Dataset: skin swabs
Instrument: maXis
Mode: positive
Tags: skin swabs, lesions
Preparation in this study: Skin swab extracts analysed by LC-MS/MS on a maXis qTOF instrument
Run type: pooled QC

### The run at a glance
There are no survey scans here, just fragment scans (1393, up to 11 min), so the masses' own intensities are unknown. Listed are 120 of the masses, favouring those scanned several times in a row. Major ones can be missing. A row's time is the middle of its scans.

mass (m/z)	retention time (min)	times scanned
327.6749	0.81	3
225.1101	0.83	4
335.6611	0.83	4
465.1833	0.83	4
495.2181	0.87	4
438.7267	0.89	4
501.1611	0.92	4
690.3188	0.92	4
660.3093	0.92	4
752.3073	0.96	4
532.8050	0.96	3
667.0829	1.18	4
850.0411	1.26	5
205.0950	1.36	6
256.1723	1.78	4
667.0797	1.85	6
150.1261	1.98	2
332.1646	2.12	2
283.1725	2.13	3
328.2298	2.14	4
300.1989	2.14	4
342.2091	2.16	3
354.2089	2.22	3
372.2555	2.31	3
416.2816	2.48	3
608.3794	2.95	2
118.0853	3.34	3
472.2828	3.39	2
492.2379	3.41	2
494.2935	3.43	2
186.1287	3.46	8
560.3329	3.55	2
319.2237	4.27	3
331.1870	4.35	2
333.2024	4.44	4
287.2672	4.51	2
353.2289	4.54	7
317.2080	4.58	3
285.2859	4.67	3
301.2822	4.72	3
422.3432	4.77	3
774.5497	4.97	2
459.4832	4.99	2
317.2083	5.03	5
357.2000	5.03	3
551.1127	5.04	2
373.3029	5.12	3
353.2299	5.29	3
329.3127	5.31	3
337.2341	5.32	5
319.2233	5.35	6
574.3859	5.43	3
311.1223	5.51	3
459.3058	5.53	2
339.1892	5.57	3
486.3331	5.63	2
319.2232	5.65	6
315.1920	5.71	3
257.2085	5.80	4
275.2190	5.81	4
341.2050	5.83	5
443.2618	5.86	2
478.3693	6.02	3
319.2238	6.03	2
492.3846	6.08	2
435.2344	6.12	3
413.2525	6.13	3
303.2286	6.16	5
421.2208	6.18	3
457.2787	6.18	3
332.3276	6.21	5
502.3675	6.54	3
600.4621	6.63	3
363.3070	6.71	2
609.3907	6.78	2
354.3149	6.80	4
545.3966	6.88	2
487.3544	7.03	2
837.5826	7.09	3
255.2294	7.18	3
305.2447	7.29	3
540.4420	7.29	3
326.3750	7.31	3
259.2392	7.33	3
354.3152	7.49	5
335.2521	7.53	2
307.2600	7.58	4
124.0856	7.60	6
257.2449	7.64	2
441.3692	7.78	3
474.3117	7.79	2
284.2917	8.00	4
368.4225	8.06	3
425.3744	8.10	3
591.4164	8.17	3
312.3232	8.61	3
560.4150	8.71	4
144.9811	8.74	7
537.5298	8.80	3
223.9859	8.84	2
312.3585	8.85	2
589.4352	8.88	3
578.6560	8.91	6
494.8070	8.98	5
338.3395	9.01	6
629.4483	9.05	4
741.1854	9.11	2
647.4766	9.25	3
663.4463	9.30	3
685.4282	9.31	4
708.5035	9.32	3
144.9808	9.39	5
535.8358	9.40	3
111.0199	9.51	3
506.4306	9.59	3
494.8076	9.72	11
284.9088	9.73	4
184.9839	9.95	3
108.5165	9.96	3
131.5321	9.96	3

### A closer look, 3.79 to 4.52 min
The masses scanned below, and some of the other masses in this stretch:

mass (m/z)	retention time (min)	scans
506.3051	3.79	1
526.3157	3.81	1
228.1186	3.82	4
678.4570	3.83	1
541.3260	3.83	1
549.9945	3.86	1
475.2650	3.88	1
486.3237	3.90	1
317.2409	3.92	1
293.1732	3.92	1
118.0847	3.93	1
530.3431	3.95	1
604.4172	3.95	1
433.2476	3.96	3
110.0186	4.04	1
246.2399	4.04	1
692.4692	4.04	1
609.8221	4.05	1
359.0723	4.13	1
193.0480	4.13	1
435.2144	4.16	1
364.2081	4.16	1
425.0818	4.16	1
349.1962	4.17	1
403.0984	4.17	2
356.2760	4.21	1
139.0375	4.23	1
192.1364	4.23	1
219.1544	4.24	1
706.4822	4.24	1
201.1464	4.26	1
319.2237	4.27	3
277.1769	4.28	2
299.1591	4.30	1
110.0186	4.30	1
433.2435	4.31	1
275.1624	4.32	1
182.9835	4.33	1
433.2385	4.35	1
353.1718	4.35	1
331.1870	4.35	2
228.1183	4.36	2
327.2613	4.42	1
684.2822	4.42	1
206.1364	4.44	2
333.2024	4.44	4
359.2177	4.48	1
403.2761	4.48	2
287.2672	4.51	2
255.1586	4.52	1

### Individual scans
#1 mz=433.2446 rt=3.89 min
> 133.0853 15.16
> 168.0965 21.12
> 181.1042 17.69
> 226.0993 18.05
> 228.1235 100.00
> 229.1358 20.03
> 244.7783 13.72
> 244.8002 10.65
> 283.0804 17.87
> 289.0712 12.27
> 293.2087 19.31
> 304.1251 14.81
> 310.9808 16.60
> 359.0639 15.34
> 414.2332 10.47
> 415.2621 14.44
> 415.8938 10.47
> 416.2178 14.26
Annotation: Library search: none. Ranked ion formulas (unconfirmed): C22H33N4O5+ 0.30. Precursor loses NH3 to 416.2178.

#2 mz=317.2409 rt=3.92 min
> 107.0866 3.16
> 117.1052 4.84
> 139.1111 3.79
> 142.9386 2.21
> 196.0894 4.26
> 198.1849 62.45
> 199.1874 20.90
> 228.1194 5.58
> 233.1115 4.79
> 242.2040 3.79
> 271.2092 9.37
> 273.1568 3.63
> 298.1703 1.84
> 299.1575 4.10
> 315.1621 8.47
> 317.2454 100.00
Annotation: [M+H]+ of C16H32N2O4; best candidate, uncertain: 2-[2-(decanoylamino)ethyl-(2-hydroxyethyl)amino]acetic acid, CCCCCCCCCC(=O)NCCN(CCO)CC(=O)O. This scan alone may not settle the call.
Possible structures for C16H32N2O4 [M+H]+ (probability):
  69% 2-[2-(decanoylamino)ethyl-(2-hydroxyethyl)amino]acetic acid, CCCCCCCCCC(=O)NCCN(CCO)CC(=O)O
  31% none of these
Fragment ions:
  107.0866 C8H11+
  139.1111 C9H15O+
  198.1849 C12H24NO+
  317.2454 precursor

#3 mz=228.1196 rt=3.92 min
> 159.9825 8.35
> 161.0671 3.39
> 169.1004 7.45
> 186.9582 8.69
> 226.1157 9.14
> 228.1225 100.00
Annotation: Composition C9H19NNaO4+; not identified further. Another ion of the same compound would help confirm this.

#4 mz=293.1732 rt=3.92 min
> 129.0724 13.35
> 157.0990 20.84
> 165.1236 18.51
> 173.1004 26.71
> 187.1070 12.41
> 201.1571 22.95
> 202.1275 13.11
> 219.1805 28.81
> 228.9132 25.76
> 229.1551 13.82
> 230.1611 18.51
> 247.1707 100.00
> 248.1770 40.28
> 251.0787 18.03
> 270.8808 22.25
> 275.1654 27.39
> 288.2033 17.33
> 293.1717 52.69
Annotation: Composition C17H25O4+; not identified further. This scan alone may not settle the call. Some main peaks are unassigned, so the spectrum may be mixed.

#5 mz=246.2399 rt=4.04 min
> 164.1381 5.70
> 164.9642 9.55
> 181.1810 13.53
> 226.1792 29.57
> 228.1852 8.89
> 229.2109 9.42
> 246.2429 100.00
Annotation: Best ion formula, uncertain: C14H32NO2+. This scan alone may not settle the call.

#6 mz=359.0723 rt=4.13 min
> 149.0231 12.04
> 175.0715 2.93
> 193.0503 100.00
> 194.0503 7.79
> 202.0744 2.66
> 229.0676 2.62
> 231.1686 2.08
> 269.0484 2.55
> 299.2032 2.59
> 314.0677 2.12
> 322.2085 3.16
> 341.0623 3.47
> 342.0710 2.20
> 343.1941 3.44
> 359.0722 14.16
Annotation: Best ion formula, uncertain: C18H15O8+.
Fragment ions:
  149.0231 C8H5O3+
  193.0503 C10H9O4+
  359.0722 precursor

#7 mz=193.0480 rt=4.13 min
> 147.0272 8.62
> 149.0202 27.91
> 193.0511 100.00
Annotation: Composition C10H9O4+; not identified further. This scan alone may not settle the call.

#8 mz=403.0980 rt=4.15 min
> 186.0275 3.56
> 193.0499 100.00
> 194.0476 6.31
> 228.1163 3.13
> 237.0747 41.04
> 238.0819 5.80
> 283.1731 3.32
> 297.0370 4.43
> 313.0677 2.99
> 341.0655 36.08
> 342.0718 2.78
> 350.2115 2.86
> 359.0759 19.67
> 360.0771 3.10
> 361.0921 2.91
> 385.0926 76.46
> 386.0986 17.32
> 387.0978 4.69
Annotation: C20H19O9+; most likely C20H18O9 as [M+H]+. No structure assigned. This scan alone may not settle the call.
Possible structures for C20H18O9 [M+H]+ (probability):
  40% O=C(O)c1ccc(C(=O)OCCOC(=O)c2ccc(C(=O)OCCO)cc2)cc1
  60% none of these
Fragment ions:
  193.0499 C10H9O4+
  237.0747 C12H13O5+
  297.0370 C16H9O6+
  341.0655 C18H13O7+ (loss of C2H6O2)
  359.0759 C18H15O8+ (loss of C2H4O)
  385.0926 C20H17O8+ (loss of H2O)

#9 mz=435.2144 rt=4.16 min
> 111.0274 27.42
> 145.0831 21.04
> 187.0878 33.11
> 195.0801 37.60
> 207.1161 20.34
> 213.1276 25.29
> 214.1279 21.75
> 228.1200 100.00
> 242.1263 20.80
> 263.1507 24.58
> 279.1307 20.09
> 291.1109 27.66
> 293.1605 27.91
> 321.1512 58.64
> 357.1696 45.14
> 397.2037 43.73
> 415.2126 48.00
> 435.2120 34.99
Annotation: Composition C24H32FO6+; not identified further. This scan alone may not settle the call. Some main peaks are unassigned, so the spectrum may be mixed.

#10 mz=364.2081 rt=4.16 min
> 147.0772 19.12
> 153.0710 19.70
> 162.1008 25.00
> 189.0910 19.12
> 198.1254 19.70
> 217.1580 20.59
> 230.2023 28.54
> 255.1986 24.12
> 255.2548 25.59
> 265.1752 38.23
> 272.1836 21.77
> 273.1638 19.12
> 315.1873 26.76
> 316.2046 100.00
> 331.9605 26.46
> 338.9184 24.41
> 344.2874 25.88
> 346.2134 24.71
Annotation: Best ion formula, uncertain: C20H30NO5+. This scan alone may not settle the call. Some main peaks are unassigned, so the spectrum may be mixed.

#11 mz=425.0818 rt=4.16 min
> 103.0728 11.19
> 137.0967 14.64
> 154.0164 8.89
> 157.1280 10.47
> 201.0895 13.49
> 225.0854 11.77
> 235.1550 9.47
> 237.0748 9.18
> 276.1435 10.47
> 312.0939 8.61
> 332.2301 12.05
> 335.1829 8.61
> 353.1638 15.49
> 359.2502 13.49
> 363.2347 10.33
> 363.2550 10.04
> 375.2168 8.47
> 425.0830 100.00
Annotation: Appears at about the same time as scan 8, and together they fit one molecule, C20H18O9, as [M+H]+ there and [M+Na]+ here. So this ion is probably C20H18NaO9+.

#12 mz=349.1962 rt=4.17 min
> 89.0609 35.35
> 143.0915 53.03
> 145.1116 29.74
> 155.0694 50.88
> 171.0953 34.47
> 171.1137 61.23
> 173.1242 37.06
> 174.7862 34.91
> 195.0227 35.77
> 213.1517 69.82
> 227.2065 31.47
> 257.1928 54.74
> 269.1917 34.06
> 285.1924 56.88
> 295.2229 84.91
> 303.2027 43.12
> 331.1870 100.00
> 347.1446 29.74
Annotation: Best ion formula, uncertain: C20H29O5+. This scan alone may not settle the call. Some main peaks are unassigned, so the spectrum may be mixed.

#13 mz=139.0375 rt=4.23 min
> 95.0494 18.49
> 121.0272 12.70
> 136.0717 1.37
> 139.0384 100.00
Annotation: C7H7O3+; most likely C7H6O3 as [M+H]+. No structure assigned.
Fragment ions:
  95.0494 C6H7O+ (loss of CO2)
  121.0272 C7H5O2+ (loss of H2O)
  139.0384 precursor

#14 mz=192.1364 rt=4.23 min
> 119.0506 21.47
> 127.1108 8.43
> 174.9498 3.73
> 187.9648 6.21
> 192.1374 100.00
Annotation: Best ion formula, uncertain: C12H18NO+.
Fragment ions:
  119.0506 C8H7O+ (loss of C4H11N)
  127.1108 C8H15O+ (loss of C4H3N)
  192.1374 precursor

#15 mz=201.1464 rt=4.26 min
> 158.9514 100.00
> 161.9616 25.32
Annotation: Composition C11H21O3+; not identified further. This scan alone may not settle the call.

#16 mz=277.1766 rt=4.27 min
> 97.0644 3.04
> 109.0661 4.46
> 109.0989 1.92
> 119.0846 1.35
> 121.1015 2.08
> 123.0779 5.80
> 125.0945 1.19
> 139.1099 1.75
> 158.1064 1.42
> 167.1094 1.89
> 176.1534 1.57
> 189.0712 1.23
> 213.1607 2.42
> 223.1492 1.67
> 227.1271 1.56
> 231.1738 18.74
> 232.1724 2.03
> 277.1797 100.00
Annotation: Best ion formula, uncertain: C17H25O3+.
Fragment ions:
  97.0644 C6H9O+
  109.0661 C7H9O+
  119.0846 C9H11+
  121.1015 C9H13+
  125.0945 C8H13O+
  139.1099 C9H15O+
  223.1492 C17H19+ (loss of 3 H2O)
  231.1738 C16H23O+ (loss of CH2O2)
  277.1797 precursor

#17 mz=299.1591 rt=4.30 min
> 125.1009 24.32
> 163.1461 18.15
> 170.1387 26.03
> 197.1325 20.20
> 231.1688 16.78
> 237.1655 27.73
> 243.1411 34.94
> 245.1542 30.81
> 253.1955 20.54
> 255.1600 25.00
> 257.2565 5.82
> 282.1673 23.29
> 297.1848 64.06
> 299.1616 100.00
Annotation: Composition C17H24NaO3+; not identified further. Another ion of the same compound would help confirm this. Some main peaks are unassigned, so the spectrum may be mixed.

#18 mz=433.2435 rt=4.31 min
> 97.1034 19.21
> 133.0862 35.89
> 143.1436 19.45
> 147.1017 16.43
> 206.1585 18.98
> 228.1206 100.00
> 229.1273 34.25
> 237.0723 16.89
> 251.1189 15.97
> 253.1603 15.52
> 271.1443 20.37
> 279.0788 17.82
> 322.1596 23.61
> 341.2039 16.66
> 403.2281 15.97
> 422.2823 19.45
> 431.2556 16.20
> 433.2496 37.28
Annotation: Composition C21H37O9+; not identified further. This scan alone may not settle the call. Some main peaks are unassigned, so the spectrum may be mixed.

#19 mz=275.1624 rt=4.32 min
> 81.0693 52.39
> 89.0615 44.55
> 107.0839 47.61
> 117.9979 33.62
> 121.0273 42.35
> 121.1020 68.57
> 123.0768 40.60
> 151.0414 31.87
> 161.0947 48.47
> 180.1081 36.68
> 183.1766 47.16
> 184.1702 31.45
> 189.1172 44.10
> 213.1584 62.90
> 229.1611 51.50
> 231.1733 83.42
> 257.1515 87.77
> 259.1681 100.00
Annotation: Best ion formula, uncertain: C17H23O3+. This scan alone may not settle the call.

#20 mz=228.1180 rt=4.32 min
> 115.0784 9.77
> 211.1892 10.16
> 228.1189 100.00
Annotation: Best ion formula, uncertain: C9H19NNaO4+. Another ion of the same compound would help confirm this.

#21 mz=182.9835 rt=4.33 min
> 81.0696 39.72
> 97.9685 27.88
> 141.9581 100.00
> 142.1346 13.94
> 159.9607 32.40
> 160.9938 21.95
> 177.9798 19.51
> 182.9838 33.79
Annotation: Likely inorganic or metal-containing ion. This scan alone may not settle the call.

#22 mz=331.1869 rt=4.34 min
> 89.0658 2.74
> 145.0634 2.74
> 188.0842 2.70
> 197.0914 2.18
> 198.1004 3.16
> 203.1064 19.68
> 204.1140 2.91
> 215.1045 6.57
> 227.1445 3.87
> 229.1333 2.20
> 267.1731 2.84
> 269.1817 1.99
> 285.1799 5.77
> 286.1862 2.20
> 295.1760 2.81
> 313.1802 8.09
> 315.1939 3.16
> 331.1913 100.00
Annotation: Best ion formula, uncertain: C20H27O4+.
Fragment ions:
  145.0634 C10H9O+
  203.1064 C13H15O2+
  215.1045 C14H15O2+
  227.1445 C16H19O+
  267.1731 C19H23O+ (loss of CH2O2 + H2O)
  313.1802 C20H25O3+ (loss of H2O)
  331.1913 precursor

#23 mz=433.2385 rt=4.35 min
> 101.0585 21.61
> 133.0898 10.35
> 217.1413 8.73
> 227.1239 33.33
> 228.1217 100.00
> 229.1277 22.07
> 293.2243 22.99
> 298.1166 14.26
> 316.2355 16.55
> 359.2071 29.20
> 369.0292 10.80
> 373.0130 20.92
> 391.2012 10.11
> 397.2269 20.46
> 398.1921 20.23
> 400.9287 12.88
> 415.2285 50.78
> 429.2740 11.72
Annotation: Composition C21H37O9+; not identified further. This scan alone may not settle the call. Some main peaks are unassigned, so the spectrum may be mixed.

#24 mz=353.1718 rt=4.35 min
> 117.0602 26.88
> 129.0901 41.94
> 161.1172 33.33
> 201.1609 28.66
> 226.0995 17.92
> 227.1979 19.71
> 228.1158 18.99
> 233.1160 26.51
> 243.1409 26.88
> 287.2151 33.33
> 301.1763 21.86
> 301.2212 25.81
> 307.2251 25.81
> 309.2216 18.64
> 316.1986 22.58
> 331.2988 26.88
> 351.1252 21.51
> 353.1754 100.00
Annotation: Composition C20H26NaO4+; not identified further. Another ion of the same compound would help confirm this.

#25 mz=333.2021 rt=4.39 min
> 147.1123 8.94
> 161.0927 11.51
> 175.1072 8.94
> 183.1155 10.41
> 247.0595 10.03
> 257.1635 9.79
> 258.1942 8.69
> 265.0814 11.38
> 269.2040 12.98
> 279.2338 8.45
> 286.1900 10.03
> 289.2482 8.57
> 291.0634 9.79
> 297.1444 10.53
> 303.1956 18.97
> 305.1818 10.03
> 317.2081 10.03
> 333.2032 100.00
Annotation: Composition C20H29O4+; not identified further. This scan alone may not settle the call.

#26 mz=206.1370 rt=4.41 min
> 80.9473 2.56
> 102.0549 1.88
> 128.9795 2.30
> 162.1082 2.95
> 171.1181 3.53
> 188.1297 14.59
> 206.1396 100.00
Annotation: [M+H]+ of C9H19NO4; a weak lead is Dexpanthenol, CC(C)(CO)C(O)C(=O)NCCCO or something close to it.
Possible structures for C9H19NO4 [M+H]+ (probability):
  49% Dexpanthenol, CC(C)(CO)C(O)C(=O)NCCCO
  51% none of these
Fragment ions:
  102.0549 C4H8NO2+
  188.1297 C9H18NO3+ (loss of H2O)
  206.1396 precursor

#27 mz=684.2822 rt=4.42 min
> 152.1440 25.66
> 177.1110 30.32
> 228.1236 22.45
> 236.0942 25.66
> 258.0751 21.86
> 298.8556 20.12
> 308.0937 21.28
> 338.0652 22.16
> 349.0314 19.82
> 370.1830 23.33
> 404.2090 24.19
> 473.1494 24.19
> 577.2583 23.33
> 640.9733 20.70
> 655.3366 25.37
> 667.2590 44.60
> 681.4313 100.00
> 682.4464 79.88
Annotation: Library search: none. No confident formula. Precursor loses NH3 to 667.2590. Small ions: 152.1440 C10H18N+.

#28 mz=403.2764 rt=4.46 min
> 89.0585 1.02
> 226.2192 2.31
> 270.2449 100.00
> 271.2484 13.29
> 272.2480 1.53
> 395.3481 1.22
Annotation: Best ion formula, uncertain: C20H39N2O6+.
Possible structures for C20H38N2O6 [M+H]+ (probability):
  43% CCCCCCCCCCCC(=O)N(CCO)CCN(CC(=O)O)CC(=O)O
  57% none of these
Fragment ions:
  270.2449 C16H32NO2+

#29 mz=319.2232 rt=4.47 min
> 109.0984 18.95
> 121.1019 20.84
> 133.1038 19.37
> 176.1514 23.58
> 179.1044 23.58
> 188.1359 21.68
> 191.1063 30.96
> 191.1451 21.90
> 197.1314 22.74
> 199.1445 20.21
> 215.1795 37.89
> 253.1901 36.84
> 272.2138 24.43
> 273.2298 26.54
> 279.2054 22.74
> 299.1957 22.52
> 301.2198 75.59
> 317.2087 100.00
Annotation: Best ion formula, uncertain: C20H31O3+. This scan alone may not settle the call. Some main peaks are unassigned, so the spectrum may be mixed.

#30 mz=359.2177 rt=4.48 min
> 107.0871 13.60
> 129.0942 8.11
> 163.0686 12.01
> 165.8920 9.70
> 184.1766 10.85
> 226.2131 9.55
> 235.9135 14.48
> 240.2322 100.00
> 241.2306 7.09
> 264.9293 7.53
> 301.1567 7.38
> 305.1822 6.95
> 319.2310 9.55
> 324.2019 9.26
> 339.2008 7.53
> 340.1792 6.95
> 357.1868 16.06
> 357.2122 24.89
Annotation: Best ion formula, uncertain: C20H32NaO4+. Another ion of the same compound would help confirm this. Some main peaks are unassigned, so the spectrum may be mixed.

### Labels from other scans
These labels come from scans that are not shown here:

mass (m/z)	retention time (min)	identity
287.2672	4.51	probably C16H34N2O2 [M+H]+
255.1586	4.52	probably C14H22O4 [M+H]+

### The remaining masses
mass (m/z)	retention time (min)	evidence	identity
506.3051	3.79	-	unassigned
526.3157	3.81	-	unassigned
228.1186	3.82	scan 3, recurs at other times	probably C9H19NNaO4+ (perhaps background, or a peak's tail)
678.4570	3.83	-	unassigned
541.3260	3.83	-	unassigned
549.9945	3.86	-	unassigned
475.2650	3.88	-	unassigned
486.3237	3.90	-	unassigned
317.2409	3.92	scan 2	tentatively 2-[2-(decanoylamino)ethyl-(2-hydroxyethyl)amino]acetic acid, C16H32N2O4 [M+H]+, usually a lab contaminant
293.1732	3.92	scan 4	probably C17H25O4+ (the spectrum may be mixed)
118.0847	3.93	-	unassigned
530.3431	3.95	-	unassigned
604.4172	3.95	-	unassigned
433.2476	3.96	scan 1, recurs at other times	unassigned (perhaps background, or a peak's tail)
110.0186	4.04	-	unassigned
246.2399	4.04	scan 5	tentatively C14H32NO2+
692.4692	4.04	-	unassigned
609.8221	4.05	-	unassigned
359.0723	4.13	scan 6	tentatively C18H15O8+
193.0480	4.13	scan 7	probably C10H9O4+
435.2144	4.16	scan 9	probably C24H32FO6+ (the spectrum may be mixed)
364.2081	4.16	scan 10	tentatively C20H30NO5+ (the spectrum may be mixed)
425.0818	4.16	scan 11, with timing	probably [M+Na]+ of the molecule that gives 403.0984 (C20H18O9)
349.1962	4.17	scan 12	tentatively C20H29O5+ (the spectrum may be mixed)
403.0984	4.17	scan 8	probably C20H18O9 [M+H]+
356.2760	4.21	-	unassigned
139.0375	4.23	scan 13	probably C7H6O3 [M+H]+
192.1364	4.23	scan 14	tentatively C12H18NO+
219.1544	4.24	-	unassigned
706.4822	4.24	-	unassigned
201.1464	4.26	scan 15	probably C11H21O3+
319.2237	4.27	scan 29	tentatively C20H31O3+ (the spectrum may be mixed)
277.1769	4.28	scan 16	tentatively C17H25O3+
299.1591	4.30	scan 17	probably C17H24NaO3+ (the spectrum may be mixed)
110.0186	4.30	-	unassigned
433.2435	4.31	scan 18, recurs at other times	probably C21H37O9+ (the spectrum may be mixed) (perhaps background, or a peak's tail)
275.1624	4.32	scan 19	tentatively C17H23O3+
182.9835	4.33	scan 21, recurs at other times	probably an inorganic or metal-containing ion (perhaps background, or a peak's tail)
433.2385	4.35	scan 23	probably C21H37O9+ (the spectrum may be mixed)
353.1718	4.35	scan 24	probably C20H26NaO4+
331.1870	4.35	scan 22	tentatively C20H27O4+
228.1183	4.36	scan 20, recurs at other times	tentatively C9H19NNaO4+ (perhaps background, or a peak's tail)
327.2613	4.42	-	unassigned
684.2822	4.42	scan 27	unassigned
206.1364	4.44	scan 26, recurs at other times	tentatively Dexpanthenol or an isomer, C9H19NO4 [M+H]+ (perhaps background, or a peak's tail)
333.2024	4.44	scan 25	probably C20H29O4+
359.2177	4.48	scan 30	tentatively C20H32NaO4+ (the spectrum may be mixed)
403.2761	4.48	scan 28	tentatively C20H39N2O6+

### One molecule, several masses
- At 4.17 min, 2 masses probably come from one molecule, C20H18O9: 403.0984 [M+H]+ and 425.0818 [M+Na]+.